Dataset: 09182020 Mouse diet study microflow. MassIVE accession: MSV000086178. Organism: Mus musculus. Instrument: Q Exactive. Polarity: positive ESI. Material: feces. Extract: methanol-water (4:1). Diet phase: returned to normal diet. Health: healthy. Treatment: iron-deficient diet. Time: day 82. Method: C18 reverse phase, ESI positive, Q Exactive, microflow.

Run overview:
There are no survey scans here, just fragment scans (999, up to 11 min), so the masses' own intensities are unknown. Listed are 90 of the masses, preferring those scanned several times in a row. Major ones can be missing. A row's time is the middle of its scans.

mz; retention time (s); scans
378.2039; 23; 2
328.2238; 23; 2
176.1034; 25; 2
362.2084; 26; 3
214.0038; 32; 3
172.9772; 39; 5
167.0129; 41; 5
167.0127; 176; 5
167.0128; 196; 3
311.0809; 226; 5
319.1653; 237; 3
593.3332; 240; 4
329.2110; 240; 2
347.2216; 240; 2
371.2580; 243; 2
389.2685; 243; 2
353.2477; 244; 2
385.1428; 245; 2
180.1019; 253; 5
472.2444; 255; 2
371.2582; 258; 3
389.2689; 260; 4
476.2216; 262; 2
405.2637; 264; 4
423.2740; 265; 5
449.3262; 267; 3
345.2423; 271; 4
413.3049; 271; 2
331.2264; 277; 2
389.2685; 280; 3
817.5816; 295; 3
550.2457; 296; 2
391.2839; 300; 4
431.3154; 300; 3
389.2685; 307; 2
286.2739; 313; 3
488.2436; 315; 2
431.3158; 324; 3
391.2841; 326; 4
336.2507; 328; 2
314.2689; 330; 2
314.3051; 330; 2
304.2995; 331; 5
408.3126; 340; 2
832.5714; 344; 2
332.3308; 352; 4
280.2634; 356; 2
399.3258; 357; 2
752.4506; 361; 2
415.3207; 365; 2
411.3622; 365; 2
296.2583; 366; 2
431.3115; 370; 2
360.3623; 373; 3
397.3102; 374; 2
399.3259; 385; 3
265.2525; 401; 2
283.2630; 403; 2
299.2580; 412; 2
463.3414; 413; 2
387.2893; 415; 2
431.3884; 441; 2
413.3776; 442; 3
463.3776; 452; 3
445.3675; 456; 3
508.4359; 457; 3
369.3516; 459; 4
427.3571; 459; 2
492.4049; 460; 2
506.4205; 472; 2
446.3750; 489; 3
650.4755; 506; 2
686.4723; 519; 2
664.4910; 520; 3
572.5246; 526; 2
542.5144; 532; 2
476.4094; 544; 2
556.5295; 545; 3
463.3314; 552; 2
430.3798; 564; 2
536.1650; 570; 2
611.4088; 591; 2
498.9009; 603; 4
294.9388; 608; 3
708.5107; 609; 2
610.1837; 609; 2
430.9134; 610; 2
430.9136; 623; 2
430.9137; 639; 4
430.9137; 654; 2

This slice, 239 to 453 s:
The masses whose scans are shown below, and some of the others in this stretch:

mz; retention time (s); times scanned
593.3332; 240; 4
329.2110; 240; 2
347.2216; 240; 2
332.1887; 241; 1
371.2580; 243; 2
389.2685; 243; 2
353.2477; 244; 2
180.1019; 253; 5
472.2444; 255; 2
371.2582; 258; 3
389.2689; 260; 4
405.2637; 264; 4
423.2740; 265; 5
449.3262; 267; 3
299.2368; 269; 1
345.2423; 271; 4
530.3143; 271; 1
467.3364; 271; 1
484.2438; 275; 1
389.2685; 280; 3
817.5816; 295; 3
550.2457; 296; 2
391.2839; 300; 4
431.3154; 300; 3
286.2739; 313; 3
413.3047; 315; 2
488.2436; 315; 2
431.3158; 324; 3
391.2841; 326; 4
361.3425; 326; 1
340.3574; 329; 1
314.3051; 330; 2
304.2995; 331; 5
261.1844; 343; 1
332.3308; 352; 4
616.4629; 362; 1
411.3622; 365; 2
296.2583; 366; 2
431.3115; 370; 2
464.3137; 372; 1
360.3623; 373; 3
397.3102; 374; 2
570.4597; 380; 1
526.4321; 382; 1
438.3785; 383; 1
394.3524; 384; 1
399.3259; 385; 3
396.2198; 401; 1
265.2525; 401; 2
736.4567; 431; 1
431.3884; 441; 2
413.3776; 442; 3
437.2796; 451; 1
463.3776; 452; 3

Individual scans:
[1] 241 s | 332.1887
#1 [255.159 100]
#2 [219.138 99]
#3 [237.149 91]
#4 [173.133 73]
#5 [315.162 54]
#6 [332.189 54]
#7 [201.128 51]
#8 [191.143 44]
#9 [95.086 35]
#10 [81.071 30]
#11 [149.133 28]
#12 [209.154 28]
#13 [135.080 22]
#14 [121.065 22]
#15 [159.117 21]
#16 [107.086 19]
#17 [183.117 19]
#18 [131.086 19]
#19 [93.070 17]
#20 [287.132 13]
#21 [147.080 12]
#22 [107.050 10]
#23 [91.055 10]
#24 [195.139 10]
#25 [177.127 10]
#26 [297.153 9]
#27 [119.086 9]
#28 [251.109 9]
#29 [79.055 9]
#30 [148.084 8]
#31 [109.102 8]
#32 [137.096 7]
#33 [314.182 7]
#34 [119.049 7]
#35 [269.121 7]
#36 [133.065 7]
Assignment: The ion is C16H30NO4S+.
Peak formulas, by exact mass:
332.189: C16H30NO4S+ (precursor)
315.162: C16H27O4S+ (loss of NH3)
297.153: C16H25O3S+ (loss of H2O + NH3)
287.132: C14H23O4S+ (loss of C2H7N)
269.121: C14H21O3S+
255.159: C14H23O4+ (loss of C2H7NS)
237.149: C14H21O3+
219.138: C14H19O2+
209.154: C13H21O2+
201.128: C14H17O+
195.139: C12H19O2+
191.143: C13H19O+
183.117: C14H15+
177.127: C12H17O+
173.133: C13H17+
159.117: C12H15+
149.133: C11H17+
147.080: C10H11O+
137.096: C9H13O+
135.080: C9H11O+
133.065: C9H9O+
131.086: C10H11+
121.065: C8H9O+
119.086: C9H11+
119.049: C8H7O+
109.102: C8H13+
107.086: C8H11+
107.050: C7H7O+
95.086: C7H11+
93.070: C7H9+
91.055: C7H7+
81.071: C6H9+
79.055: C6H7+

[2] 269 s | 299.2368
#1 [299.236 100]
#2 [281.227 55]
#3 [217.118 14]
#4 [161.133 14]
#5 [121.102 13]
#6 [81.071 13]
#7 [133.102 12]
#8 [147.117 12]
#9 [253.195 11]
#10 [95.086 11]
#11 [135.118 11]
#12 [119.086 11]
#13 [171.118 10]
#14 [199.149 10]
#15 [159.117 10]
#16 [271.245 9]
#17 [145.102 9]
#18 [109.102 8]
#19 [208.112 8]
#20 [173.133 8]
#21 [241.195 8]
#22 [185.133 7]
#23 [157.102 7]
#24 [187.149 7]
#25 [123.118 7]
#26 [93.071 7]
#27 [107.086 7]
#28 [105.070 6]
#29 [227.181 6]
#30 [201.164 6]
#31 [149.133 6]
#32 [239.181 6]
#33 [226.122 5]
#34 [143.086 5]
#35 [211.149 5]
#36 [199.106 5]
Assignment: The ion is C21H31O+. Class: Steroids and steroid derivatives.
Peak formulas, by exact mass:
299.236: C21H31O+ (precursor)
281.227: C21H29+ (loss of H2O)
253.195: C19H25+ (loss of C2H6O)
241.195: C18H25+ (loss of C3H6O)
227.181: C17H23+ (loss of C4H8O)
211.149: C16H19+ (loss of C5H12O)
201.164: C15H21+ (loss of C6H10O)
199.149: C15H19+
187.149: C14H19+
185.133: C14H17+
173.133: C13H17+
171.118: C13H15+
161.133: C12H17+
159.117: C12H15+
157.102: C12H13+
149.133: C11H17+
147.117: C11H15+
145.102: C11H13+
143.086: C11H11+
135.118: C10H15+
133.102: C10H13+
123.118: C9H15+
119.086: C9H11+
109.102: C8H13+
107.086: C8H11+
105.070: C8H9+
95.086: C7H11+
93.071: C7H9+
81.071: C6H9+

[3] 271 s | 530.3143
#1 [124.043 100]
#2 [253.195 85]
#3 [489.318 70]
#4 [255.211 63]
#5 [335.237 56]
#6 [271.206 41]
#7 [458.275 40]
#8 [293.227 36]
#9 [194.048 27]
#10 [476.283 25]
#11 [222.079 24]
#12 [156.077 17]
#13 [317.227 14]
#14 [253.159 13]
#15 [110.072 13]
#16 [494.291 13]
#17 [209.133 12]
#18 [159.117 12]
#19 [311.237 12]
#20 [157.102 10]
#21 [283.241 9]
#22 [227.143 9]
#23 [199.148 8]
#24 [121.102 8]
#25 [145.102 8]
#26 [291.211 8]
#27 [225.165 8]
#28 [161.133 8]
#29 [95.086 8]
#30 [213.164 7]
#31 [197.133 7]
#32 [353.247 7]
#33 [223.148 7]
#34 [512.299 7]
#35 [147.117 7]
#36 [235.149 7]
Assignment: Likely formula C27H47NO7S ([M+H]+, ion C27H48NO7S+).
Peak formulas, by exact mass:
476.283: C27H42NO4S+ (loss of 3 H2O)
458.275: C27H40NO3S+
335.237: C24H31O+
317.227: C24H29+
291.211: C22H27+
271.206: C19H27O+
255.211: C19H27+
253.195: C19H25+
253.159: C18H21O+
235.149: C18H19+
227.143: C16H19O+
225.165: C17H21+
223.148: C17H19+
222.079: C8H16NO4S+
213.164: C16H21+
209.133: C16H17+
199.148: C15H19+
197.133: C15H17+
194.048: C6H12NO4S+
161.133: C12H17+
159.117: C12H15+
157.102: C12H13+
147.117: C11H15+
145.102: C11H13+
124.043: C3H10NO2S+
95.086: C7H11+

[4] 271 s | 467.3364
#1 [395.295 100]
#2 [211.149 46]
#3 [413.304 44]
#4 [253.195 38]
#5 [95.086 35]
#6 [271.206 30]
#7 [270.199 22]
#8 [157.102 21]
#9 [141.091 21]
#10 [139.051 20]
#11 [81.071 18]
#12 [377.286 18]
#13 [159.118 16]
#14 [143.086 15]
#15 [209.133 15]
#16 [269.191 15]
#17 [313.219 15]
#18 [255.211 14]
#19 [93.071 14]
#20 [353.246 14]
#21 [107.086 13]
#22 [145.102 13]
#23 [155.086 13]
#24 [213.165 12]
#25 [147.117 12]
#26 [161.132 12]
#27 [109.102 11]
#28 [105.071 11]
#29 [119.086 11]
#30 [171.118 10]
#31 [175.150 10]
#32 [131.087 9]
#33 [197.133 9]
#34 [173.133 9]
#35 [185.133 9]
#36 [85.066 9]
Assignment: Likely formula C27H46O6 ([M+H]+, ion C27H47O6+).
Possible structures for C27H46O6 [M+H]+ (probability):
CC(CCCC(C)C1C(O)CC2C3C(O)CC4CC(O)CCC4(C)C3CC(O)C21C)C(=O)O (0.11)
CC(CCC(O)C(C)C1C(O)CC2C3C(O)CC4CC(O)CCC4(C)C3CCC21C)C(=O)O (0.07)
CC(CCC(O)C(C)C1CCC2C3C(O)CC4CC(O)CCC4(C)C3CC(O)C12C)C(=O)O (0.04)
not listed (0.78)
Peak formulas, by exact mass:
395.295: C27H39O2+
377.286: C27H37O+
255.211: C19H27+
253.195: C19H25+
211.149: C16H19+
209.133: C16H17+
197.133: C15H17+
185.133: C14H17+
173.133: C13H17+
171.118: C13H15+
161.132: C12H17+
159.118: C12H15+
157.102: C12H13+
155.086: C12H11+
147.117: C11H15+
145.102: C11H13+
143.086: C11H11+
141.091: C8H13O2+
119.086: C9H11+
109.102: C8H13+
107.086: C8H11+
105.071: C8H9+
95.086: C7H11+
93.071: C7H9+
85.066: C5H9O+
81.071: C6H9+

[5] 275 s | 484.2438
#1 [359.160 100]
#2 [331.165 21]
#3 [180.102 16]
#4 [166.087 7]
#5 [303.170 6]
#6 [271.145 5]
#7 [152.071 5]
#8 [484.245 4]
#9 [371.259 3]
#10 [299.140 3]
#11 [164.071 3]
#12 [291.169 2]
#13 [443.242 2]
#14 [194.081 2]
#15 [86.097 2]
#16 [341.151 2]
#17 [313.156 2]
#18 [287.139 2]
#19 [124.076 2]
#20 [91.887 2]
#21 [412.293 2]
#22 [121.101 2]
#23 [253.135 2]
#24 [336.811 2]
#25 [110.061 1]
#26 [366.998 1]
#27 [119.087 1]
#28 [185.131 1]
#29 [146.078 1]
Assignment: Likely formula C26H33N3O6 ([M+H]+, ion C26H34N3O6+).
Peak formulas, by exact mass:
484.245: C26H34N3O6+ (precursor)
359.160: C19H23N2O5+
331.165: C18H23N2O4+
271.145: C16H19N2O2+
180.102: C10H14NO2+
166.087: C9H12NO2+
152.071: C8H10NO2+

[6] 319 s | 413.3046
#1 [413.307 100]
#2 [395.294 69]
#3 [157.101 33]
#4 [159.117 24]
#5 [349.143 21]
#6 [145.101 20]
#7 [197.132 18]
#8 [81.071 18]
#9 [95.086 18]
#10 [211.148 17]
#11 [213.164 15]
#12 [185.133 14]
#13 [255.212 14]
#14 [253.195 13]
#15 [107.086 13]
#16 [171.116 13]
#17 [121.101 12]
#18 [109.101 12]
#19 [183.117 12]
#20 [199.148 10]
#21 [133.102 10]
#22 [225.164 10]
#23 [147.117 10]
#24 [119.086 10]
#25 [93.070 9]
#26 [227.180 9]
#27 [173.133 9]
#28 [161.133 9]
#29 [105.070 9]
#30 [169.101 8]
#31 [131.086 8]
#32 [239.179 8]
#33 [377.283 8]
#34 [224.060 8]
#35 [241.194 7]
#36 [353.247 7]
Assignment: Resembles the [M+H]+ spectrum of 9-acetyl-17-hydroxy-10,14-dimethyl-20-oxahexacyclo[11.9.0.0<2,10>.0<4,9>.0<14, 19>.0<19,21>]docosane (CC(=O)C12CCCCC1CC1C3CC4OC45CC(O)CCC5(C)C3CCC12C, m/z 387.2894); the precursor differs by +C2H2. That gives C27H40O3 ([M+H]+). The scaffold is a hypothesis.
Peak formulas, by exact mass:
413.307: C27H41O3+ (precursor)
395.294: C27H39O2+ (loss of H2O)
377.283: C27H37O+ (loss of 2 H2O)
253.195: C19H25+
239.179: C18H23+
227.180: C17H23+
225.164: C17H21+
213.164: C16H21+
211.148: C16H19+
199.148: C15H19+
197.132: C15H17+
185.133: C14H17+
183.117: C14H15+
173.133: C13H17+
171.116: C13H15+
169.101: C13H13+
161.133: C12H17+
159.117: C12H15+
157.101: C12H13+
147.117: C11H15+
145.101: C11H13+
133.102: C10H13+
131.086: C10H11+
119.086: C9H11+
109.101: C8H13+
107.086: C8H11+
105.070: C8H9+
95.086: C7H11+
93.070: C7H9+
81.071: C6H9+

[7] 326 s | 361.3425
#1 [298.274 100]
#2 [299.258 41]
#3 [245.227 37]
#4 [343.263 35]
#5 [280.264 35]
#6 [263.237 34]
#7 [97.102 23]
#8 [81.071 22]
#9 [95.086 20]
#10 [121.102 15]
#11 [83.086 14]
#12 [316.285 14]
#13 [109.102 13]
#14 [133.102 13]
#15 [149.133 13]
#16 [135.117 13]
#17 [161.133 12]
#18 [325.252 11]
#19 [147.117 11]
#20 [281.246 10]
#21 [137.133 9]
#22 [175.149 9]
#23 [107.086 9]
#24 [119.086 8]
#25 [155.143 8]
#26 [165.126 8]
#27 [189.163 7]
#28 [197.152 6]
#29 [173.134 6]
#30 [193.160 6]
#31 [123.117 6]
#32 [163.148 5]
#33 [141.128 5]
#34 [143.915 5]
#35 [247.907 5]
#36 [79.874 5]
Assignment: The ion is C20H45N2O3+. Another ion of the same compound would help confirm this.
Peak formulas, by exact mass:
316.285: C18H38NO3+ (loss of C2H7N)
298.274: C18H36NO2+
280.264: C18H34NO+
189.163: C14H21+
175.149: C13H19+
163.148: C12H19+
161.133: C12H17+
155.143: C10H19O+
149.133: C11H17+
147.117: C11H15+
141.128: C9H17O+
137.133: C10H17+
135.117: C10H15+
133.102: C10H13+
123.117: C9H15+
119.086: C9H11+
109.102: C8H13+
107.086: C8H11+
97.102: C7H13+
95.086: C7H11+
83.086: C6H11+
81.071: C6H9+

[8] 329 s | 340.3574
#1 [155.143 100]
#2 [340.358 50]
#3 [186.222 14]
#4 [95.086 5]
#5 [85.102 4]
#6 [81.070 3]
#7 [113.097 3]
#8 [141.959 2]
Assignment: The ion is C22H46NO+.
Peak formulas, by exact mass:
340.358: C22H46NO+ (precursor)
186.222: C12H28N+
155.143: C10H19O+
95.086: C7H11+
85.102: C6H13+

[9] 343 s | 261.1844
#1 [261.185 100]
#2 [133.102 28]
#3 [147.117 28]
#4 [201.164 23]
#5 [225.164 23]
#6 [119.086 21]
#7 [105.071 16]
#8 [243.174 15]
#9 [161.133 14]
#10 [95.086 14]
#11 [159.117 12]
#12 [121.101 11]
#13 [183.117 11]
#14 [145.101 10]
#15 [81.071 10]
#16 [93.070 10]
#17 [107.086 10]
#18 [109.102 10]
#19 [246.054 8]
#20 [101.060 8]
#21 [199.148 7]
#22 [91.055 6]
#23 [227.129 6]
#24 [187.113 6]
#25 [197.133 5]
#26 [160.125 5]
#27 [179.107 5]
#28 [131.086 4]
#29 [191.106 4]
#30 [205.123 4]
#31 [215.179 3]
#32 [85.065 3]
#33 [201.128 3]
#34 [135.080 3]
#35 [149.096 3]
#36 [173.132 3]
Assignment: The ion is C17H25O2+.
Peak formulas, by exact mass:
261.185: C17H25O2+ (precursor)
243.174: C17H23O+ (loss of H2O)
225.164: C17H21+ (loss of 2 H2O)
215.179: C16H23+ (loss of CH2O2)
205.123: C13H17O2+ (loss of C4H8)
201.164: C15H21+ (loss of C2H4O2)
201.128: C14H17O+ (loss of C3H8O)
199.148: C15H19+ (loss of C2H6O2)
197.133: C15H17+
187.113: C13H15O+ (loss of C4H10O)
183.117: C14H15+
179.107: C11H15O2+ (loss of C6H10)
173.132: C13H17+ (loss of C4H8O2)
161.133: C12H17+
160.125: C12H16+•
159.117: C12H15+
149.096: C10H13O+
147.117: C11H15+
145.101: C11H13+
135.080: C9H11O+
133.102: C10H13+
131.086: C10H11+
119.086: C9H11+
109.102: C8H13+
107.086: C8H11+
105.071: C8H9+
101.060: C5H9O2+
95.086: C7H11+
93.070: C7H9+
91.055: C7H7+
85.065: C5H9O+
81.071: C6H9+

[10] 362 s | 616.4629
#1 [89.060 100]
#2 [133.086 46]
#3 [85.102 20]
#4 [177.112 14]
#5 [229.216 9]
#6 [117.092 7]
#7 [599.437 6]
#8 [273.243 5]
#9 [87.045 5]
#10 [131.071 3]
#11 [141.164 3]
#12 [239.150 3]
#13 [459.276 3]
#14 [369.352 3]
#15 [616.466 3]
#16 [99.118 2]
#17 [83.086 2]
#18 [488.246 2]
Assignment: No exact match. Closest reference: Polidocanol, CCCCCCCCCCCCOCCOCCOCCOCCOCCOCCOCCOCCOCCO ([M+NH4]+ 600.4681), shifted by +15.9949 (+O). So [M+NH4]+ of C30H62O11. The formula is firmer than the structure.
Peak formulas, by exact mass:
616.466: C30H66NO11+ (precursor)
599.437: C30H63O11+ (loss of NH3)
273.243: C16H33O3+
239.150: C10H23O6+
229.216: C14H29O2+
177.112: C8H17O4+
133.086: C6H13O3+
131.071: C6H11O3+
117.092: C6H13O2+
99.118: C7H15+
89.060: C4H9O2+
87.045: C4H7O2+
85.102: C6H13+
83.086: C6H11+

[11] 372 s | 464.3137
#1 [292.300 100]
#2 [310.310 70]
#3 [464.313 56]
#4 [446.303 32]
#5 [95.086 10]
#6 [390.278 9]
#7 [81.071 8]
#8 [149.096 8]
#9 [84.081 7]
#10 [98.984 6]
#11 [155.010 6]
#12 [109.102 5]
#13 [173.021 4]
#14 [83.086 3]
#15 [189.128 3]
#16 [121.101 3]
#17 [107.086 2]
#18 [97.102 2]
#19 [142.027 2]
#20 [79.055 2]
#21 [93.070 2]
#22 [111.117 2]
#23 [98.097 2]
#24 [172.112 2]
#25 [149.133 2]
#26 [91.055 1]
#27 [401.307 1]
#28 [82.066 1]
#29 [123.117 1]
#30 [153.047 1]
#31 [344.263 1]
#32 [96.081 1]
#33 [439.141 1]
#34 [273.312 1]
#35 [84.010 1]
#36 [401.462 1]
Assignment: LPE O-18:2, C23H46NO6P, [M+H]+ (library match).
Peak formulas, by exact mass:
464.313: C23H47NO6P+ (precursor)
390.278: C20H41NO4P+ (loss of C3H6O2)
310.310: C20H40NO+
292.300: C20H38N+
173.021: C3H10O6P+
155.010: C3H8O5P+
149.133: C11H17+
142.027: C2H9NO4P+
123.117: C9H15+
111.117: C8H15+
109.102: C8H13+
107.086: C8H11+
98.984: H4O4P+
97.102: C7H13+
96.081: C6H10N+
95.086: C7H11+
93.070: C7H9+
84.081: C5H10N+
83.086: C6H11+
82.066: C5H8N+
81.071: C6H9+
79.055: C6H7+

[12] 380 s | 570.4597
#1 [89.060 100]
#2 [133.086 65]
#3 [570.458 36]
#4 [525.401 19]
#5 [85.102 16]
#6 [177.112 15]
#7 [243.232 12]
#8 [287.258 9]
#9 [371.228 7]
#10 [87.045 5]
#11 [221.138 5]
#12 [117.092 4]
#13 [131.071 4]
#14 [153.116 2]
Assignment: Likely formula C29H60O9 ([M+NH4]+, ion C29H64NO9+).
Possible structures for C29H60O9 [M+NH4]+ (probability):
CCCCCCCCCCCC(C)OCCOCCOCCOCCOCCOCCOCCOCCO (0.26)
CCCCCCCCCCCCCOCCOCCOCCOCCOCCOCCOCCOCCO (0.14)
CCCCCCCCCCC(CC)OCCOCCOCCOCCOCCOCCOCCOCCO (in silico) (0.04)
CCCCCCC(CCCCCC)OCCOCCOCCOCCOCCOCCOCCOCCO (in silico) (0.03)
not listed (0.53)
Peak formulas, by exact mass:
570.458: C29H64NO9+ (precursor)
525.401: C27H57O9+ (loss of C2H7N)
371.228: C16H35O9+
287.258: C17H35O3+
243.232: C15H31O2+
221.138: C10H21O5+
177.112: C8H17O4+
133.086: C6H13O3+
131.071: C6H11O3+
117.092: C6H13O2+
89.060: C4H9O2+
87.045: C4H7O2+
85.102: C6H13+

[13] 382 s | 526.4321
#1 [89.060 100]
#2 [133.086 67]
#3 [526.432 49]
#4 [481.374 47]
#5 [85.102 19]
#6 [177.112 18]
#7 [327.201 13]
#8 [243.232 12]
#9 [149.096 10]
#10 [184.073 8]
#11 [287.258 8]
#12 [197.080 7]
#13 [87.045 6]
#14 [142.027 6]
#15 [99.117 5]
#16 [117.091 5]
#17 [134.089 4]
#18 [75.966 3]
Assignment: Likely formula C27H56O8 ([M+NH4]+, ion C27H60NO8+).
Peak formulas, by exact mass:
526.432: C27H60NO8+ (precursor)
481.374: C25H53O8+ (loss of C2H7N)
327.201: C14H31O8+
287.258: C17H35O3+
243.232: C15H31O2+
197.080: C10H13O4+
149.096: C10H13O+
117.091: C6H13O2+
99.117: C7H15+
87.045: C4H7O2+
85.102: C6H13+

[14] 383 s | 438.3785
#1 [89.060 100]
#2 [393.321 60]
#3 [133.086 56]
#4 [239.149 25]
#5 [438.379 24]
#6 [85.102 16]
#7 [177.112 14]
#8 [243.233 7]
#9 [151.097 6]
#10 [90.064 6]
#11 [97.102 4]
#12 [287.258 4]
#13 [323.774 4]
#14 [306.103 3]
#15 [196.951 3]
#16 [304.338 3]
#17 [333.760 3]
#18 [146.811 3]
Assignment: Likely formula C23H48O6 ([M+NH4]+, ion C23H52NO6+). Class: Organooxygen compounds.
Possible structures for C23H48O6 [M+NH4]+ (probability):
2-[2-[2-[2-(2-tridecoxyethoxy)ethoxy]ethoxy]ethoxy]ethanol, CCCCCCCCCCCCCOCCOCCOCCOCCOCCO (0.44)
not listed (0.56)
Peak formulas, by exact mass:
438.379: C23H52NO6+ (precursor)
393.321: C21H45O6+ (loss of C2H7N)
239.149: C10H23O6+
151.097: C6H15O4+
85.102: C6H13+

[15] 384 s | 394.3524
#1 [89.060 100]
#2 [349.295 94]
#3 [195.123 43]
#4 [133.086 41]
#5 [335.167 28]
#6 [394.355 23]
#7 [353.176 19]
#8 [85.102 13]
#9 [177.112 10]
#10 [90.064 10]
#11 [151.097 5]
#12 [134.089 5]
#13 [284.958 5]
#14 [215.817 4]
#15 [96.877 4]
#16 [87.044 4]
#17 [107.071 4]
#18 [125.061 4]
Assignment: Likely formula C21H44O5 ([M+NH4]+, ion C21H48NO5+).
Possible structures for C21H44O5 [M+NH4]+ (probability):
2-[2-[2-(2-tridecoxyethoxy)ethoxy]ethoxy]ethanol, CCCCCCCCCCCCCOCCOCCOCCOCCO (0.49)
not listed (0.51)
Peak formulas, by exact mass:
394.355: C21H48NO5+ (precursor)
349.295: C19H41O5+ (loss of C2H7N)
195.123: C8H19O5+
151.097: C6H15O4+
85.102: C6H13+

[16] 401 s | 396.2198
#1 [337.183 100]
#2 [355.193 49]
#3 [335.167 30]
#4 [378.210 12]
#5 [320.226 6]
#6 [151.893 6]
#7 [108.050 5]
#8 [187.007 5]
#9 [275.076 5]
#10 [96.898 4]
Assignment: Precursor ion composition C21H34NO4S+; no structure assigned.
Peak formulas, by exact mass:
378.210: C21H32NO3S+ (loss of H2O)
355.193: C19H31O4S+ (loss of C2H3N)
337.183: C19H29O3S+ (loss of C2H5NO)
335.167: C19H27O3S+ (loss of C2H7NO)
187.007: C7H7O4S+

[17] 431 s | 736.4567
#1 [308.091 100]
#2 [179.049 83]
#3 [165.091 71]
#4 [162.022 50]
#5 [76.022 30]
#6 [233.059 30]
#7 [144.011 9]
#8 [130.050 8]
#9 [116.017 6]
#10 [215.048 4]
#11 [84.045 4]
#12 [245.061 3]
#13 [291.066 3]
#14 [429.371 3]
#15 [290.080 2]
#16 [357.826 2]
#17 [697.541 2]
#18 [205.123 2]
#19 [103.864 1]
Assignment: The ion is C39H66N3O8S+.
Peak formulas, by exact mass:
308.091: C10H18N3O6S+
165.091: C10H13O2+
162.022: C5H8NO3S+
144.011: C5H6NO2S+
130.050: C5H8NO3+
116.017: C4H6NOS+
76.022: C2H6NS+

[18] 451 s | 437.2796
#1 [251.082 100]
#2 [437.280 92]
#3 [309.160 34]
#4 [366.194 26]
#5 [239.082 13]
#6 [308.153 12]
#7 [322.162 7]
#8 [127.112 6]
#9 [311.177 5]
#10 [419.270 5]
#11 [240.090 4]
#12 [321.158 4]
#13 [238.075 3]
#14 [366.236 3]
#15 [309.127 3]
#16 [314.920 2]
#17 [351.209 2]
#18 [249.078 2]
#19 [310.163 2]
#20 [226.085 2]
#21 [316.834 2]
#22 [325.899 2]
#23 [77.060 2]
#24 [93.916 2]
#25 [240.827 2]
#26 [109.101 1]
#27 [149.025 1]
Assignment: Likely formula C27H36N2O3 ([M+H]+, ion C27H37N2O3+). Class: Anthracenes.
Peak formulas, by exact mass:
437.280: C27H37N2O3+ (precursor)
419.270: C27H35N2O2+ (loss of H2O)
366.194: C22H26N2O3+•
311.177: C19H23N2O2+
309.160: C19H21N2O2+
308.153: C19H20N2O2+•
251.082: C15H11N2O2+
239.082: C14H11N2O2+
127.112: C8H15O+

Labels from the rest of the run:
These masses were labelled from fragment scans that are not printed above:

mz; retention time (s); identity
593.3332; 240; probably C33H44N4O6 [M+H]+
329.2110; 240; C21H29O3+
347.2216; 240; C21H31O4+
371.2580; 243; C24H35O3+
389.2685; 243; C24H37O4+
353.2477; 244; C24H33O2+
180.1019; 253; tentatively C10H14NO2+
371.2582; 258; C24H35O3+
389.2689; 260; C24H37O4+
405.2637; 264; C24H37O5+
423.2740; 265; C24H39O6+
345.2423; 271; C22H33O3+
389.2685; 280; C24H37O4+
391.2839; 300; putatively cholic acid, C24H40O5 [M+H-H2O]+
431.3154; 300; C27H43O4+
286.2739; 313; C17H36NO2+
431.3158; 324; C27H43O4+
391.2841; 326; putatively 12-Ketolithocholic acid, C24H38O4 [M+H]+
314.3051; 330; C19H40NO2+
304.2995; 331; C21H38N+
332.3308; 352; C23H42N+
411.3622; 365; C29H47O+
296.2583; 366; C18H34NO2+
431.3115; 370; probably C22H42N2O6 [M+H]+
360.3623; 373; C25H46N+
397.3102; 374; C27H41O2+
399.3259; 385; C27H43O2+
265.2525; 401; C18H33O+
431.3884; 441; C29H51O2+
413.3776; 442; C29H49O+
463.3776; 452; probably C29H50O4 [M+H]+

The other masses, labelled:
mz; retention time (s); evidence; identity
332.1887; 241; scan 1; C16H30NO4S+
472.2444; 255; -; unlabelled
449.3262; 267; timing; probably [M+H-H2O]+ of the molecule that gives 467.3364 (C27H46O6)
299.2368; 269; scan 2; C21H31O+
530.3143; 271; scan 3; probably C27H47NO7S [M+H]+
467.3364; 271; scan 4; probably C27H46O6 [M+H]+
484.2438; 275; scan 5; probably C26H33N3O6 [M+H]+
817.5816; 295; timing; probably [2M+H]+ of the molecule that gives 391.2839 (putatively cholic acid)
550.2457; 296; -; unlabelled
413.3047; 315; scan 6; probably C27H40O3 [M+H]+
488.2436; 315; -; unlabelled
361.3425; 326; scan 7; probably C20H45N2O3+
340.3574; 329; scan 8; C22H46NO+
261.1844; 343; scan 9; C17H25O2+
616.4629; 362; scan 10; probably C30H62O11 [M+NH4]+
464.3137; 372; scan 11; putatively LPE O-18:2, C23H46NO6P [M+H]+
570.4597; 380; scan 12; probably C29H60O9 [M+NH4]+
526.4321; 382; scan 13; probably C27H56O8 [M+NH4]+
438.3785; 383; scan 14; probably C23H48O6 [M+NH4]+
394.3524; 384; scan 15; probably C21H44O5 [M+NH4]+
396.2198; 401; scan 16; C21H34NO4S+
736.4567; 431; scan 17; C39H66N3O8S+
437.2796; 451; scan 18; probably C27H36N2O3 [M+H]+

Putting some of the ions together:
- At 271 s, 2 masses probably come from one molecule, C27H46O6: 467.3364 [M+H]+ and 449.3262 [M+H-H2O]+.
- At 300 s, 2 masses probably come from one molecule, putatively cholic acid (C24H40O5): 391.2839 [M+H-H2O]+ and 817.5816 [2M+H]+.